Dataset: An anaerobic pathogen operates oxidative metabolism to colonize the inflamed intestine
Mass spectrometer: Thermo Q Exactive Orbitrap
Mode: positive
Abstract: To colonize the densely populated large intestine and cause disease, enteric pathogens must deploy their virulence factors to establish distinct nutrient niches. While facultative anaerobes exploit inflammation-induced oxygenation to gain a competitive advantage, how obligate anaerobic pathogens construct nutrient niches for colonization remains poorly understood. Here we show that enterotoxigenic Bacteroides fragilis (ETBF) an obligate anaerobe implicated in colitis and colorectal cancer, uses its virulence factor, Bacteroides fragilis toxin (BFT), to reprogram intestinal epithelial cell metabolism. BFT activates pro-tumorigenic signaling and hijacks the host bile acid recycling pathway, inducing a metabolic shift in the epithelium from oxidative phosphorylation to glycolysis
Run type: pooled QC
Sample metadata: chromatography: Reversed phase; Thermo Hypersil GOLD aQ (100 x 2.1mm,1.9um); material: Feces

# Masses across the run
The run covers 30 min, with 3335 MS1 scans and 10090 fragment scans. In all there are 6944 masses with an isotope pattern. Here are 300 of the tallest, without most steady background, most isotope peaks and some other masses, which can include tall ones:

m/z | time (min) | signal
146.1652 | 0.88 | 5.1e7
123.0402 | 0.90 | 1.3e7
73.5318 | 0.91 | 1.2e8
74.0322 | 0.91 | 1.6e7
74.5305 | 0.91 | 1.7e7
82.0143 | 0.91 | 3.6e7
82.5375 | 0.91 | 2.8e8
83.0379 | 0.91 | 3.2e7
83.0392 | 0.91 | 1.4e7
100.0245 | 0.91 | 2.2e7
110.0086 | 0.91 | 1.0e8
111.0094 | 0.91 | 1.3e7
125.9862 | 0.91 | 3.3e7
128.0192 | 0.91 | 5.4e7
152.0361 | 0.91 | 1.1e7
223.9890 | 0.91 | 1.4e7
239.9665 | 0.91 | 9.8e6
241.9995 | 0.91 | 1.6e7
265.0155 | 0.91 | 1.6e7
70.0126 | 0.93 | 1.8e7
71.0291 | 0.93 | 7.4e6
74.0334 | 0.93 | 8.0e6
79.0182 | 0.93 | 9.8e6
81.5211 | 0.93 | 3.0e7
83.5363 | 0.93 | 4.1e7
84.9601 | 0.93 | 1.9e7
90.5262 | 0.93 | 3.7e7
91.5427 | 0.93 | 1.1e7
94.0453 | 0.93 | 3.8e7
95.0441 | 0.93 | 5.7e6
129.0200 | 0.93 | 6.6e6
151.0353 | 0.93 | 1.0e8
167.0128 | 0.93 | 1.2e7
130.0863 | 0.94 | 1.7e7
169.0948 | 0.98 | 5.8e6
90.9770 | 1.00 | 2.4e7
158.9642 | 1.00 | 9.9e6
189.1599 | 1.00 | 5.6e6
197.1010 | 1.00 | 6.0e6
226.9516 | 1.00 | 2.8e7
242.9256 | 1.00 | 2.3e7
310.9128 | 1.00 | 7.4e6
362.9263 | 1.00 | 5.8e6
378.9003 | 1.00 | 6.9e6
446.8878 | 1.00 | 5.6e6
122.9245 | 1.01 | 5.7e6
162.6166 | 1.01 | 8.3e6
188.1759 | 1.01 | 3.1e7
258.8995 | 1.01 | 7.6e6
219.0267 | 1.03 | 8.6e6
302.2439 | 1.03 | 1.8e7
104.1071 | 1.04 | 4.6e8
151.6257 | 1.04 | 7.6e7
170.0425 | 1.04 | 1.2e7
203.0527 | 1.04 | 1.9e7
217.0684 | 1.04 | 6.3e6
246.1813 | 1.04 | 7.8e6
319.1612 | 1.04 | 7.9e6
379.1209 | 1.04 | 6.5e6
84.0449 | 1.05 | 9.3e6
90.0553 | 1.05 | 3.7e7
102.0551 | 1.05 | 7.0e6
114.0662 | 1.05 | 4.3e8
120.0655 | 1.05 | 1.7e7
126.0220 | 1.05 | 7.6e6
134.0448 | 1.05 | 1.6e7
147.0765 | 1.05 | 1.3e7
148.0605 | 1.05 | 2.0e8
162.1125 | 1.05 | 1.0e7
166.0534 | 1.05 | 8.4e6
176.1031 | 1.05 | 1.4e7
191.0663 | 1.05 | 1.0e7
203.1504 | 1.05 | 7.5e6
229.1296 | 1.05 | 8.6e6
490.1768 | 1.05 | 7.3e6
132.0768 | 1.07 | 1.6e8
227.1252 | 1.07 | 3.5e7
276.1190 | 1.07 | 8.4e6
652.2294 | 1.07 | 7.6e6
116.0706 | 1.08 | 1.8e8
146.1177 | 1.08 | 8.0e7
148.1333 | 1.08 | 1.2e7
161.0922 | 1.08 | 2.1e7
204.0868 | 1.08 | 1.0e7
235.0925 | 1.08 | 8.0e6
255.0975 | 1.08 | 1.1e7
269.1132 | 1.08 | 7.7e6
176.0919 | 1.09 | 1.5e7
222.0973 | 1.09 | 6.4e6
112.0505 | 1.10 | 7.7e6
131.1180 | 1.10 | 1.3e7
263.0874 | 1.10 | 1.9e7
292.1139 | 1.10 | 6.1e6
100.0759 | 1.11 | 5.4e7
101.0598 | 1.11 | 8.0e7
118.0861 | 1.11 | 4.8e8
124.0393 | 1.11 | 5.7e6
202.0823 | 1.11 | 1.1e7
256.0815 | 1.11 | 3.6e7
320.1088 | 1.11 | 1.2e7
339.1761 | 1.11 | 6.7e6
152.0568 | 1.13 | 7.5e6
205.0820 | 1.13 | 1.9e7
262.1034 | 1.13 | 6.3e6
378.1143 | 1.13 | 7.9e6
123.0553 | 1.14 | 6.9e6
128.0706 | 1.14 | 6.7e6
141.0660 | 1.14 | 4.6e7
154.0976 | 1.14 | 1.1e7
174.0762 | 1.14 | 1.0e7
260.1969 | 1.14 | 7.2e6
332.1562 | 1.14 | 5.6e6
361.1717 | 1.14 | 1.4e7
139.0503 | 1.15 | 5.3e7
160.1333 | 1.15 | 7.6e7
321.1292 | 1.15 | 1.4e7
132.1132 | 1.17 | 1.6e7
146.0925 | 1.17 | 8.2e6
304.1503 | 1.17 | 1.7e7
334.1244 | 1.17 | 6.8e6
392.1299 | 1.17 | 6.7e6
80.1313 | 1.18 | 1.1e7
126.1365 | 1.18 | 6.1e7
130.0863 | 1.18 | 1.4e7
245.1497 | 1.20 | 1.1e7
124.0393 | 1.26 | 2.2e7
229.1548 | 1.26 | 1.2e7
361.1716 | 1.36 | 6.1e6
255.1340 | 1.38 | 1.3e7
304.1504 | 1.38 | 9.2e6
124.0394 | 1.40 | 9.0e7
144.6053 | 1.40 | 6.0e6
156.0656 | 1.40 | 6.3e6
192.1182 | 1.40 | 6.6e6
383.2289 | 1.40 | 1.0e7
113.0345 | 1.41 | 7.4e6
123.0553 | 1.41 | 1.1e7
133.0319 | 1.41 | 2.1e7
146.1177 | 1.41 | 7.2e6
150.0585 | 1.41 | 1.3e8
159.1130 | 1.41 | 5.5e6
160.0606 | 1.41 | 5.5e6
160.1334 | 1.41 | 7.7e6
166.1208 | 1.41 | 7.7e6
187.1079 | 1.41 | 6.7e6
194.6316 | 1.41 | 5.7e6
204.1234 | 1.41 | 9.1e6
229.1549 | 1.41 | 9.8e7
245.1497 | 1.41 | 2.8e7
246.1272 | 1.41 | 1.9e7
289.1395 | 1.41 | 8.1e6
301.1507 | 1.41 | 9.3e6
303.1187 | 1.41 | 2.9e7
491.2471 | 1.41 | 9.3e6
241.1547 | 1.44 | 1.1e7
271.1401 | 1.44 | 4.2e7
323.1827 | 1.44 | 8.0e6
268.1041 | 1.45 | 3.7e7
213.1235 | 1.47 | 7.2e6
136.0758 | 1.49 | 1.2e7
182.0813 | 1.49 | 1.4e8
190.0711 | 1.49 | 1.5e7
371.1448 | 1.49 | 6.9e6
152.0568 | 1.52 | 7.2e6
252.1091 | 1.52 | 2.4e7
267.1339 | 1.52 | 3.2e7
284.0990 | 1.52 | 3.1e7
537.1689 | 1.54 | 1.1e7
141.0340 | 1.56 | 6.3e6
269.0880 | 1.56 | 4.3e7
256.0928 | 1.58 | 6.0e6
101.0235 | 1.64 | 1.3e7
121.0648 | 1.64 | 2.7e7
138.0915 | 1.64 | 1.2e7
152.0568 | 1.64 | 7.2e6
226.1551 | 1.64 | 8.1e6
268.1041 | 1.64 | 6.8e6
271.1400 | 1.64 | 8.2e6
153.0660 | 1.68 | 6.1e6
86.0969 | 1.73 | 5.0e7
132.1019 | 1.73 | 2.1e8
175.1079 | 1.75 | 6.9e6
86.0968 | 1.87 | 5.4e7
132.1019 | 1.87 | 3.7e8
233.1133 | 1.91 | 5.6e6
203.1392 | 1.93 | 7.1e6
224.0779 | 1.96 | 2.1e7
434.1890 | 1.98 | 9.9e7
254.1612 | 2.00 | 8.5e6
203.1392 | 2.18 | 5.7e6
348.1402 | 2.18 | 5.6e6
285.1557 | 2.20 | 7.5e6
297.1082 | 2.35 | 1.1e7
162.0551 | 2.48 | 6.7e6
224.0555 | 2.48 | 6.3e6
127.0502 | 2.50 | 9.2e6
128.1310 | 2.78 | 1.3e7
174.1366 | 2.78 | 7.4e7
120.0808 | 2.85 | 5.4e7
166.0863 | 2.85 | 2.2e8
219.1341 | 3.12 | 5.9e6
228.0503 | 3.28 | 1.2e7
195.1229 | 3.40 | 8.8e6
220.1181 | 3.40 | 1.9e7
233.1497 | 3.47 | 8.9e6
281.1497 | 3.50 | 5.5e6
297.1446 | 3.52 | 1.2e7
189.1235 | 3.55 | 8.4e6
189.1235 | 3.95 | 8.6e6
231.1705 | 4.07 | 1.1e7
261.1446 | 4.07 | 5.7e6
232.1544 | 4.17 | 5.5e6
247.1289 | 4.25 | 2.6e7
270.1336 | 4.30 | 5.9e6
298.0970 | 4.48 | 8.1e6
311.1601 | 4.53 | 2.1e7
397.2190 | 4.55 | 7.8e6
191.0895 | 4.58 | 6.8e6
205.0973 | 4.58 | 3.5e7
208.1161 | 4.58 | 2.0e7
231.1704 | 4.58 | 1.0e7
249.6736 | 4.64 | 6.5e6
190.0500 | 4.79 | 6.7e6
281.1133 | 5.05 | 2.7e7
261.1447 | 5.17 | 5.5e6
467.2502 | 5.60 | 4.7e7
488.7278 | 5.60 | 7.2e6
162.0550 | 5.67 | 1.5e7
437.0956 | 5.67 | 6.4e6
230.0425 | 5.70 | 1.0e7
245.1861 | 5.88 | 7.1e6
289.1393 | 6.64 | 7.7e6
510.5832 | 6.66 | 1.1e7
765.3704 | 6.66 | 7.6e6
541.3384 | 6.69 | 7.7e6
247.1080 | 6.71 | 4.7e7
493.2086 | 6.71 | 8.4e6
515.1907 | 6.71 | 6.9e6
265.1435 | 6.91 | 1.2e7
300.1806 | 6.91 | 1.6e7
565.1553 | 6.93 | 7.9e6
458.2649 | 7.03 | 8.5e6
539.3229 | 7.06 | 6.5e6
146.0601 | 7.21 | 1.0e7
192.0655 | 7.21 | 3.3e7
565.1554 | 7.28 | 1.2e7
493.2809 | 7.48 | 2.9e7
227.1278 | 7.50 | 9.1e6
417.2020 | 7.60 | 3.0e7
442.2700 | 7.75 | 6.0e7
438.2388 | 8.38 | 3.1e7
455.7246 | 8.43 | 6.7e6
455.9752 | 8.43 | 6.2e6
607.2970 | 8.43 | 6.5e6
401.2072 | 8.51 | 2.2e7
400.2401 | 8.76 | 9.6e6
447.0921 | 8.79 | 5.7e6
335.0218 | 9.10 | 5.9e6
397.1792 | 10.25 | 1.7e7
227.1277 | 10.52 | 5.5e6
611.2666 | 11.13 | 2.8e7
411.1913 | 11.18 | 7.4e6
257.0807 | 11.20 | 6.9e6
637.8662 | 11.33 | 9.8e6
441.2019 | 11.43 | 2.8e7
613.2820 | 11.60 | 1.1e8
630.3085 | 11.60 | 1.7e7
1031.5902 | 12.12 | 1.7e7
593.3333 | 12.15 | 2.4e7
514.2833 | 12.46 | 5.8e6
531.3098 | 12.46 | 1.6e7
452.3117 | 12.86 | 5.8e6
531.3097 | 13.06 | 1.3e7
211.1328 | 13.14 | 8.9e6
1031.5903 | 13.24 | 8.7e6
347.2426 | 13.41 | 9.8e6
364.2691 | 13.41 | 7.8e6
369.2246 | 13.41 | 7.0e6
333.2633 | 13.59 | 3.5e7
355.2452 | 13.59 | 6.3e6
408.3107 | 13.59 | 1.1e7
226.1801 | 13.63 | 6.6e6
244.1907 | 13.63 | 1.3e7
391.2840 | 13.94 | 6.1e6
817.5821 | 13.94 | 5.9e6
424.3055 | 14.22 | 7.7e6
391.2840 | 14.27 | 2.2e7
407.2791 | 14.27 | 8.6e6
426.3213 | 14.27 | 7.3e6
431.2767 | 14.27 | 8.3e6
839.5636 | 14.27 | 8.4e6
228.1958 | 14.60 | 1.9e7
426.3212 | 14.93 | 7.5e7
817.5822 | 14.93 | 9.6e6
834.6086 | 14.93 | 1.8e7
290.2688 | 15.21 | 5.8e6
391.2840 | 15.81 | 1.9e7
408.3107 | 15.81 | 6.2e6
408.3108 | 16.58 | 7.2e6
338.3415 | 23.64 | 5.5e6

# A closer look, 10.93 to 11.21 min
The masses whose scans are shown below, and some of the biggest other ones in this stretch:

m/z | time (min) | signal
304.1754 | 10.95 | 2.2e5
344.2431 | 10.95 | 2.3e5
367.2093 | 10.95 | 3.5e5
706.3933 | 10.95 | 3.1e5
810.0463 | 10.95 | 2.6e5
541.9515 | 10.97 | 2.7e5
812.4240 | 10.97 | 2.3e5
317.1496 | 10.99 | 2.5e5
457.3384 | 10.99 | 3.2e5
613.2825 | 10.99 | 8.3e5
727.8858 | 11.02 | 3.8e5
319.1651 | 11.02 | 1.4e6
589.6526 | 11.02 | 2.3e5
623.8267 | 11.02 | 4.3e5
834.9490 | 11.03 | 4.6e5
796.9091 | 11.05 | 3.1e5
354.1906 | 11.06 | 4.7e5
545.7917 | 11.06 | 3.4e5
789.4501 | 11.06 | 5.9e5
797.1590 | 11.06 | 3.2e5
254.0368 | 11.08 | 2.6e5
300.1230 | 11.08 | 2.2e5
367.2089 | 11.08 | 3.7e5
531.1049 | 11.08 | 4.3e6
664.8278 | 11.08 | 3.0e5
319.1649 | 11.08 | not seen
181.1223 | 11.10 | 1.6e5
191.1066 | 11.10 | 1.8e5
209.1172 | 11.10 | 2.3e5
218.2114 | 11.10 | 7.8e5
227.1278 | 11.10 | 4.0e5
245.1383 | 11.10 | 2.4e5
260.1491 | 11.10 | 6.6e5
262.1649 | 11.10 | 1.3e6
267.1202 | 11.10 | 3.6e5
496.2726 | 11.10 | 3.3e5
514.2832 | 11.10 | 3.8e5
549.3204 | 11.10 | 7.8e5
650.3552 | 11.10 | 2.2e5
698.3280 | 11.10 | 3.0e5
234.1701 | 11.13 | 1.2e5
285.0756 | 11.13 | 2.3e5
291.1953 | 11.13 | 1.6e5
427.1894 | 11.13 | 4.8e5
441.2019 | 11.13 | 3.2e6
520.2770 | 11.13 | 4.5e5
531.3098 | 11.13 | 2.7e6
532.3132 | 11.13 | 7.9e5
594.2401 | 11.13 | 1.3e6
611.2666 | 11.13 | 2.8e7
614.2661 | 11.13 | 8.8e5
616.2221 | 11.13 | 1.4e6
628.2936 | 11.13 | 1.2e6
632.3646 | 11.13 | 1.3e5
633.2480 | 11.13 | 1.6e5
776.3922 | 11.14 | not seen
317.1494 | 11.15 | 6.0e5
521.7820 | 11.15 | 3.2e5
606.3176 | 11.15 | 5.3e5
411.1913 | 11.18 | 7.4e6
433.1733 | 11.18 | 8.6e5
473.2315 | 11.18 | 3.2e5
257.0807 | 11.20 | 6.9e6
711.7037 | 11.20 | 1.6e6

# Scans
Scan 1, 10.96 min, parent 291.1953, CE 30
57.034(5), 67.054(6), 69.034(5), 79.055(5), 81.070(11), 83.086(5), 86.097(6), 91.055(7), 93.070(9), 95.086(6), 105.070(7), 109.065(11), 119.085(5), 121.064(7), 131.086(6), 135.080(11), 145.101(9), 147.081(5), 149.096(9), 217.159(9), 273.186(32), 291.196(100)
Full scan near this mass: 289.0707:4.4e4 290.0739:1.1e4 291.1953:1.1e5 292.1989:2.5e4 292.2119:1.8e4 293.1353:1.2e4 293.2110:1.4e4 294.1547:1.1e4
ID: Level 4: C18H27O3+.

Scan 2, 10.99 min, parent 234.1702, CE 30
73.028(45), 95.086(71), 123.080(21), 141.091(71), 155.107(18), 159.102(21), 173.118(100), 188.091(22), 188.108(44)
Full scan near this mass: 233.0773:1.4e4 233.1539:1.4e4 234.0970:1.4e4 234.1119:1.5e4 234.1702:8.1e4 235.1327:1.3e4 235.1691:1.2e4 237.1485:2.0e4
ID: C11H24NO4+; most likely C11H20O4 as [M+NH4]+. No structure assigned.

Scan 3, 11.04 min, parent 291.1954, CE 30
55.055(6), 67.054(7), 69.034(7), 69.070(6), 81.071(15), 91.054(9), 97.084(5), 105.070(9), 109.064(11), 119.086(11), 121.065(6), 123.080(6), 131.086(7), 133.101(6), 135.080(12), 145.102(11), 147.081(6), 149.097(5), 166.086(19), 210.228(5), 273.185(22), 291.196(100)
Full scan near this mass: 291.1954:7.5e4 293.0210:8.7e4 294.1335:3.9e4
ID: Ion formula C18H27O3+; adduct and structure open.

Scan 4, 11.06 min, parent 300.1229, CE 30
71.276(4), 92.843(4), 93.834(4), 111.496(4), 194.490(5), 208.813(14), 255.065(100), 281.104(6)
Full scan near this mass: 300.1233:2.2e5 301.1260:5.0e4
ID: Losses from the precursor: C2H7N to 255.065. Ion formula C17H18NO4+; adduct and structure open.

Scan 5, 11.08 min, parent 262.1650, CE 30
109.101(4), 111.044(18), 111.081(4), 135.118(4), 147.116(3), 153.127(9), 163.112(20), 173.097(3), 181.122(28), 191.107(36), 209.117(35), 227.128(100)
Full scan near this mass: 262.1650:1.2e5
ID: C12H24NO5+; most likely C12H20O5 as [M+NH4]+. No structure assigned.

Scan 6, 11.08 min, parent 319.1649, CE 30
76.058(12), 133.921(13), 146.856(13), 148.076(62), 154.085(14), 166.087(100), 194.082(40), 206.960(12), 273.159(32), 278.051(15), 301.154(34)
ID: C17H23N2O4+; most likely C17H22N2O4 as [M+H]+. No structure assigned.

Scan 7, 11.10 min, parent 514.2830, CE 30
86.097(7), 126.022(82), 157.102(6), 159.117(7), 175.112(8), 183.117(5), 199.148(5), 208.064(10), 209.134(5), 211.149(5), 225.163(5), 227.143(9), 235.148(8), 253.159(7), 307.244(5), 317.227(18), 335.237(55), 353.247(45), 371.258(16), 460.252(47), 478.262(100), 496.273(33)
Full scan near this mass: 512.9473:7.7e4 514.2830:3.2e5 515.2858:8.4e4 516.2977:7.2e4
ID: Ion formula C26H44NO7S+; adduct and structure open. Class: Steroids and steroid derivatives.

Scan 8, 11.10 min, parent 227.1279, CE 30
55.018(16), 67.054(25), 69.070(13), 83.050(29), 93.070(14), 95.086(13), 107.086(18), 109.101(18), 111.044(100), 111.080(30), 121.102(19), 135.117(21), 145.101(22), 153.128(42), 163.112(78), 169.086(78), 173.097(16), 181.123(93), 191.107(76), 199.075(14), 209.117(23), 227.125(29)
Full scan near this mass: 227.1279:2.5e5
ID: Ion formula C12H19O4+; adduct and structure open. May be an in-source fragment.

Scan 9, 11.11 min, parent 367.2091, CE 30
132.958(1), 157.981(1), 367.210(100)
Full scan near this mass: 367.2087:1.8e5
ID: Tentative composition C18H32NaO6+. A better scan would help confirm this.

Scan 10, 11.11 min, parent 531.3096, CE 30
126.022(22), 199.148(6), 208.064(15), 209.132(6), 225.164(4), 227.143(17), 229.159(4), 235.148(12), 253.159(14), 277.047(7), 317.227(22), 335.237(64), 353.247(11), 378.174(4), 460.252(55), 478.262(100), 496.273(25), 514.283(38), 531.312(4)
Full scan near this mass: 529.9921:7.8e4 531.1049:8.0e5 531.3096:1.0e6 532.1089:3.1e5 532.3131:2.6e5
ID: Ion formula C26H47N2O7S+; adduct and structure open. Class: Steroids and steroid derivatives.

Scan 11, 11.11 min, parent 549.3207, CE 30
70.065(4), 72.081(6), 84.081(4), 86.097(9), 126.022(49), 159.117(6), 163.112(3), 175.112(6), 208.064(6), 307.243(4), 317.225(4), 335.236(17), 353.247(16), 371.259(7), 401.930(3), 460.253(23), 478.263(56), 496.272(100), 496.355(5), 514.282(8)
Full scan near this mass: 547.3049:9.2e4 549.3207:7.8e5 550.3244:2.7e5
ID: C26H49N2O8S+; most likely C26H45NO8S as [M+NH4]+. No structure assigned. Class: Steroids and steroid derivatives.
Candidates for C26H45NO8S [M+NH4]+, with the chance of each:
  CC(CCC(=O)NCCS(=O)(=O)O)C1CCC2(O)C3C(O)CC4CC(O)CC(O)C4(C)C3CCC12C (0.09)
  CC(CCC(=O)NCCS(=O)(=O)O)C1CCC2C3C(O)CC4C(O)C(O)CCC4(C)C3CC(O)C12C (0.05)
  CC(CCC(=O)NCCS(=O)(=O)O)C1CCC2C3C(O)C(O)C4CC(O)C(O)CC4(C)C3CCC12C (in silico) (0.04)
  none of these (0.82)

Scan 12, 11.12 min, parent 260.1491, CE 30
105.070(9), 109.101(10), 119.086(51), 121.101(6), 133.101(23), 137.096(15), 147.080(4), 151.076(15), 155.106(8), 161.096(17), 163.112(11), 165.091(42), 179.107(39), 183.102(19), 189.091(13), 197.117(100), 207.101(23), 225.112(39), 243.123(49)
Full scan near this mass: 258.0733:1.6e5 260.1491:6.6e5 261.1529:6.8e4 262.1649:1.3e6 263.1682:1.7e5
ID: Ion formula C12H22NO5+; adduct and structure open.

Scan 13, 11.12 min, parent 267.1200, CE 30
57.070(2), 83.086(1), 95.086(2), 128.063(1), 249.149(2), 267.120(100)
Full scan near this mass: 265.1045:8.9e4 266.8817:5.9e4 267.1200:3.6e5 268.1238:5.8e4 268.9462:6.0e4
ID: Elutes with scan 5, and the two masses fit one molecule, C12H20O5, as [M+NH4]+ there and [M+Na]+ here. That would make the ion C12H20NaO5+.

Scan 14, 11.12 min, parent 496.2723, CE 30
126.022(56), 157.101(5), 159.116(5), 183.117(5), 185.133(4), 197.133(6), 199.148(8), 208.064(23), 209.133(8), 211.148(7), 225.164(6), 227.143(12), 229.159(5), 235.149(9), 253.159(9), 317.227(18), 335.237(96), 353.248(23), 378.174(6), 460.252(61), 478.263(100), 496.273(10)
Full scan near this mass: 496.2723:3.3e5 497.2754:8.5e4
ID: Elutes with scan 11, and together they fit one molecule, C26H45NO8S, as [M+NH4]+ there and [M+H-2H2O]+ here. The ion is then C26H42NO6S+.

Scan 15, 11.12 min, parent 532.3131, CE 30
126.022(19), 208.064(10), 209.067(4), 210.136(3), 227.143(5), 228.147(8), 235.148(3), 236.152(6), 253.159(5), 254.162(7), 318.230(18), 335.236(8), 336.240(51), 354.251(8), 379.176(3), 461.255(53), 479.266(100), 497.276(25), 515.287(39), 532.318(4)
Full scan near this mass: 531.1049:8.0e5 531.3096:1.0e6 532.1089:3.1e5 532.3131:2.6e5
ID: Losses from the precursor: NH3 to 515.287. Ion formula C26H47N2O7S+; adduct and structure open. The selected precursor is its M+1 isotope peak. The spectrum may be mixed.

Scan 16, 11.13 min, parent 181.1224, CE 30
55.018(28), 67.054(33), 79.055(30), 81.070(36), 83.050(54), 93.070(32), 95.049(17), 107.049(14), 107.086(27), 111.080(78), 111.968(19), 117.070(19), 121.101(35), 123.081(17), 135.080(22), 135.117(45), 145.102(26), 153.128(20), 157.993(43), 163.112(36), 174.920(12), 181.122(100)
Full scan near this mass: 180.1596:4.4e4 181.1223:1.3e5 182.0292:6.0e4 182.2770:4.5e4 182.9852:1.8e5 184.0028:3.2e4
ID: Comes out with scan 5, which has this ion among its fragments, so it may be a piece broken off in the ion source. Without that clue: Ion formula C11H17O2+; adduct and structure open.

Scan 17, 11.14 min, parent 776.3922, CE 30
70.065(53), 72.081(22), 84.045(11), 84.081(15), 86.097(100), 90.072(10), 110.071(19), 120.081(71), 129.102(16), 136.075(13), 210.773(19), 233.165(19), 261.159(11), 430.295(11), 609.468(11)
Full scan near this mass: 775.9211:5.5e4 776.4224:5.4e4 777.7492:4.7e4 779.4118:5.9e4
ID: By mass alone: 120.081 C8H10N+, 110.071 C5H8N3+, 86.097 C5H12N+, 72.081 C4H10N+, 70.065 C4H8N+. Often a marker: 120.081 (phenylalanine immonium), 110.071 (histidine immonium), 86.097 (leucine or isoleucine immonium); isomers are possible.

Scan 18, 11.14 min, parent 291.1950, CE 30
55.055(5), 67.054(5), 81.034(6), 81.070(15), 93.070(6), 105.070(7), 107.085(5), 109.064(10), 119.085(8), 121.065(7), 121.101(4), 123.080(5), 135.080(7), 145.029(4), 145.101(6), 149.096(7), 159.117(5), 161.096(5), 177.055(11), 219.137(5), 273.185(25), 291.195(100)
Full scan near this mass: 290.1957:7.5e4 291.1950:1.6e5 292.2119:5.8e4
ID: Ion formula C18H27O3+; adduct and structure open.

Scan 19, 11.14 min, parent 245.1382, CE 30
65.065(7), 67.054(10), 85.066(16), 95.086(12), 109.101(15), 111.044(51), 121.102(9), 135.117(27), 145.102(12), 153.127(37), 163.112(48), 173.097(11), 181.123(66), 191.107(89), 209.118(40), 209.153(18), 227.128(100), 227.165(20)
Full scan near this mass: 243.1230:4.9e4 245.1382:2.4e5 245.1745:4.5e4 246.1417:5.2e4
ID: Appears at about the same time as scan 5, and together they fit one molecule, C12H20O5, as [M+NH4]+ there and [M+H]+ here. The ion is then C12H21O5+.
Candidates for C12H20O5 [M+H]+, with the chance of each:
  4-Oxododecanedioic acid, O=C(O)CCCCCCCC(=O)CCC(=O)O (0.18)
  none of these (0.82)

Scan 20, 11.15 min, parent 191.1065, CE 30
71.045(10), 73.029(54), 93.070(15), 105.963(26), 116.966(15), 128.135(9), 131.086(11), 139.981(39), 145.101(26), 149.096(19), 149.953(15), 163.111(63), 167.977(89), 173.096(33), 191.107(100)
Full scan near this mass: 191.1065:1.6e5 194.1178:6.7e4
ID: Elutes with scan 5, whose fragments include this mass, so it may be a piece formed before the scan. Without that clue: Losses from the precursor: H2O to 173.096, CO to 163.111, C2H2O to 149.096, CH2O2 to 145.101. Ion formula C12H15O2+; adduct and structure open.
Candidates, with the chance of each:
  Ligustilide, CCCC=C1OC(=O)C2=C1CCC=C2 as [M+H]+ (0.15)
  O=C1CC2CCC(=O)C2CC=CCCO1 as [M+H-H2O]+ (0.05)
  none of these (0.80)

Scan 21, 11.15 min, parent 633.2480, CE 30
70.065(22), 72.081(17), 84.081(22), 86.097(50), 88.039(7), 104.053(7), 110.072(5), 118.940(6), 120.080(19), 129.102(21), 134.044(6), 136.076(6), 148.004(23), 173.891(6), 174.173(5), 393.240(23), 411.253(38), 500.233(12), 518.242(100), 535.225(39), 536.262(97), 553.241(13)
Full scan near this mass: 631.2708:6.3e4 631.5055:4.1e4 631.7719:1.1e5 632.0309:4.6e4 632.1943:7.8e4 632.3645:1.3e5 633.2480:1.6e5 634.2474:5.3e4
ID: Ion formula C26H46N2NaO10S2+; adduct and structure open. This ion alone may not settle the call.

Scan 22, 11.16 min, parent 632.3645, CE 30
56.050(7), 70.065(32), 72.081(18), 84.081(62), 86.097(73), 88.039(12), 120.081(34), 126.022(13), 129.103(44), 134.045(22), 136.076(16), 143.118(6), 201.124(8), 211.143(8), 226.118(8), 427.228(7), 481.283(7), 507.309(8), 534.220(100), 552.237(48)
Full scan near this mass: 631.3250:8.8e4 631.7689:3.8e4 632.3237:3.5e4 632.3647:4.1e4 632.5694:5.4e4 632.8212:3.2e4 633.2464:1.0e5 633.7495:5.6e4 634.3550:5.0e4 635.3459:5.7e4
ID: By mass alone: 129.103 C6H13N2O+, 120.081 C8H10N+, 86.097 C5H12N+, 84.081 C5H10N+, 70.065 C4H8N+. Often a marker: 120.081 (phenylalanine immonium), 86.097 (leucine or isoleucine immonium), 84.081 (lysine or pipecolate immonium); isomers are possible. The spectrum may be mixed.

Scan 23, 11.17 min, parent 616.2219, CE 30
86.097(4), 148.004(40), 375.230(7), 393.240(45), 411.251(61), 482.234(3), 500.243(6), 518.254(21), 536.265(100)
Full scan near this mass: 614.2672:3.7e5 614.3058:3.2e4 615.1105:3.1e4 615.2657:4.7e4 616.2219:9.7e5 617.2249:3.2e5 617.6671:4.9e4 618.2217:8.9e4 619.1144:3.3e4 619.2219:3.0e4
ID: C26H43NNaO10S2+; most likely C26H43NO10S2 as [M+Na]+. No structure assigned. Class: Steroids and steroid derivatives.
Candidates for C26H43NO10S2 [M+Na]+, with the chance of each:
  CC(CCC(=O)NCCS(=O)(=O)O)C1CCC2C3C(=O)CC4CC(OS(=O)(=O)O)CCC4(C)C3CC(O)C12C (in silico) (0.07)
  CC(CCC(=O)NCCS(=O)(=O)O)C1CCC2C3C(OS(=O)(=O)O)CC4CC(=O)CCC4(C)C3CC(O)C12C (in silico) (0.04)
  none of these (0.89)

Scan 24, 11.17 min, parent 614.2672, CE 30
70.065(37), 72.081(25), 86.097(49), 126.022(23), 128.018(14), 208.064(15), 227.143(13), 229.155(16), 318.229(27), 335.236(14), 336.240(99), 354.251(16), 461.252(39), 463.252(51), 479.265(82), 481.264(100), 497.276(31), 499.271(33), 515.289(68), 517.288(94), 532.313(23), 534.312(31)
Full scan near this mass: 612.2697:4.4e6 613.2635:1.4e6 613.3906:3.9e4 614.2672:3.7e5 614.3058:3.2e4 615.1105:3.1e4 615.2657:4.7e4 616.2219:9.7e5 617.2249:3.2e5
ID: Losses from the precursor: SO3 to 534.312. By mass alone: 86.097 C5H12N+, 72.081 C4H10N+, 70.065 C4H8N+. Often a marker: 86.097 (leucine or isoleucine immonium), 70.065 (proline immonium); isomers are possible.

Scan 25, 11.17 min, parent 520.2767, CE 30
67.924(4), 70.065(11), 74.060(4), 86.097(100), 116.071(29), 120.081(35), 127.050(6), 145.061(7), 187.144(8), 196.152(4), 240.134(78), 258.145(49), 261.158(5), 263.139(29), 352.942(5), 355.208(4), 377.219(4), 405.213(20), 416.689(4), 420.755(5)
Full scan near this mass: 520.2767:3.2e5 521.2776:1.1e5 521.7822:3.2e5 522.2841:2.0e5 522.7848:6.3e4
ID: C25H38N5O7+; most likely C25H37N5O7 as [M+H]+. No structure assigned. Class: Carboxylic acids and derivatives.

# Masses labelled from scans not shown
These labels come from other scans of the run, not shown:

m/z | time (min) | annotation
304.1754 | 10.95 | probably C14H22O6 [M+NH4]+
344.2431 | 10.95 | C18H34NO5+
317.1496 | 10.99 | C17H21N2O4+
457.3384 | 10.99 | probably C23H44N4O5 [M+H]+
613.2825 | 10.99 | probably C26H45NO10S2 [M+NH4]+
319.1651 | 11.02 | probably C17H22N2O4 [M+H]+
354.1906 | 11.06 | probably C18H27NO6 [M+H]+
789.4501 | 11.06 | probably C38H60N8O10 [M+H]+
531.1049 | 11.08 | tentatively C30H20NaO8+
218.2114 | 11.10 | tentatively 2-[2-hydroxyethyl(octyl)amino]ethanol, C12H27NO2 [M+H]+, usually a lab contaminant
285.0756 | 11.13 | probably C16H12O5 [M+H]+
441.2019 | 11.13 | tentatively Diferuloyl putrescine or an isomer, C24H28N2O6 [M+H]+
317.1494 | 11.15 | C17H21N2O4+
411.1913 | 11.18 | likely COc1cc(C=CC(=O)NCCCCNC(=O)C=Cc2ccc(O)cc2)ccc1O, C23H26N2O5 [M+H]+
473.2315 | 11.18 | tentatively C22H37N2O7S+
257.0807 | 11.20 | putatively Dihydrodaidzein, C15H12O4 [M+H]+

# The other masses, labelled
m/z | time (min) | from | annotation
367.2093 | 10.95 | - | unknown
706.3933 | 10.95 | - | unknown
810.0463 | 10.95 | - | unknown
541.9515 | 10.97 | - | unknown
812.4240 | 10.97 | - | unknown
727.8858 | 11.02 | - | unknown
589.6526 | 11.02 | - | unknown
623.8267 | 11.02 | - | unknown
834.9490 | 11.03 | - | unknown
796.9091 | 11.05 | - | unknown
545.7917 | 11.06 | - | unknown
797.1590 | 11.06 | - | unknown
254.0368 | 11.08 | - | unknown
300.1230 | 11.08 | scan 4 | C17H18NO4+
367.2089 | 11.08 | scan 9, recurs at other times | tentatively C18H32NaO6+ (perhaps background, or a peak's tail)
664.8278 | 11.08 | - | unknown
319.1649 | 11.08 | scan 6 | probably C17H22N2O4 [M+H]+ (not in the survey scan, so doubtful)
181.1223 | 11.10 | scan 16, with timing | C11H17O2+, probably an in-source fragment of the molecule that gives 262.1649 (C12H20O5)
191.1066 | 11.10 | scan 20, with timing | C12H15O2+, probably an in-source fragment of the molecule that gives 262.1649 (C12H20O5)
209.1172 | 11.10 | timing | probably [M+H-2H2O]+ of the molecule that gives 262.1649 (C12H20O5)
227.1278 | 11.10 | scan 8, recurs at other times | C12H19O4+ (perhaps background, or a peak's tail)
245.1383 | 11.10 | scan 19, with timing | probably [M+H]+ of the molecule that gives 262.1649 (C12H20O5)
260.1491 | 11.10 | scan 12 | C12H22NO5+
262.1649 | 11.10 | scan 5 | probably C12H20O5 [M+NH4]+
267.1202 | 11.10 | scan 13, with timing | probably [M+Na]+ of the molecule that gives 262.1649 (C12H20O5)
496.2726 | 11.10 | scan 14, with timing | probably [M+H-2H2O]+ of the molecule that gives 549.3204 (C26H45NO8S)
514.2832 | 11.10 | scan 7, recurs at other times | C26H44NO7S+ (perhaps background, or a peak's tail)
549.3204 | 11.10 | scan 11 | probably C26H45NO8S [M+NH4]+
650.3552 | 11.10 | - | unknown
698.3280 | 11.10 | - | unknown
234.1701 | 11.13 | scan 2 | probably C11H20O4 [M+NH4]+
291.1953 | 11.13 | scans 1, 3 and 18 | C18H27O3+
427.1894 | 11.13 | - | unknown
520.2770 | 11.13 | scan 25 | probably C25H37N5O7 [M+H]+
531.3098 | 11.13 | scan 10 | C26H47N2O7S+
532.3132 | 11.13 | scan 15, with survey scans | probably an isotope peak of 531.3098
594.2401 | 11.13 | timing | probably [M+H]+ of the molecule that gives 616.2221 (C26H43NO10S2)
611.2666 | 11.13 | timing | probably [M+NH4]+ of the molecule that gives 616.2221 (C26H43NO10S2)
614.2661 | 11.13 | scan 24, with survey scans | probably an isotope peak of 611.2666
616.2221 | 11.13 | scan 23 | probably C26H43NO10S2 [M+Na]+
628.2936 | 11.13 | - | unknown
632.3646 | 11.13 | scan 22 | unknown
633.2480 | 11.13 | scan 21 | probably C26H46N2NaO10S2+
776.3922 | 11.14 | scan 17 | unknown
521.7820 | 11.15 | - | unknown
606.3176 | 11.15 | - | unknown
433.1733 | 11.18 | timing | probably [M+Na]+ of the molecule that gives 411.1913 (C23H26N2O5)
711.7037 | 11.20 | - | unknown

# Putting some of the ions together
- At 11.10 min, 6 masses probably come from one molecule, C12H20O5: 262.1649 [M+NH4]+, 245.1383 [M+H]+, 267.1202 [M+Na]+, 209.1172 [M+H-2H2O]+, 181.1223 fragment and 191.1066 fragment.
- At 11.10 min, 2 masses probably come from one molecule, C26H45NO8S: 549.3204 [M+NH4]+ and 496.2726 [M+H-2H2O]+.
- At 11.13 min, 3 masses probably come from one molecule, C26H43NO10S2: 616.2221 [M+Na]+, 594.2401 [M+H]+ and 611.2666 [M+NH4]+.
- At 11.18 min, 2 masses probably come from one molecule, likely COc1cc(C=CC(=O)NCCCCNC(=O)C=Cc2ccc(O)cc2)ccc1O (C23H26N2O5): 411.1913 [M+H]+ and 433.1733 [M+Na]+.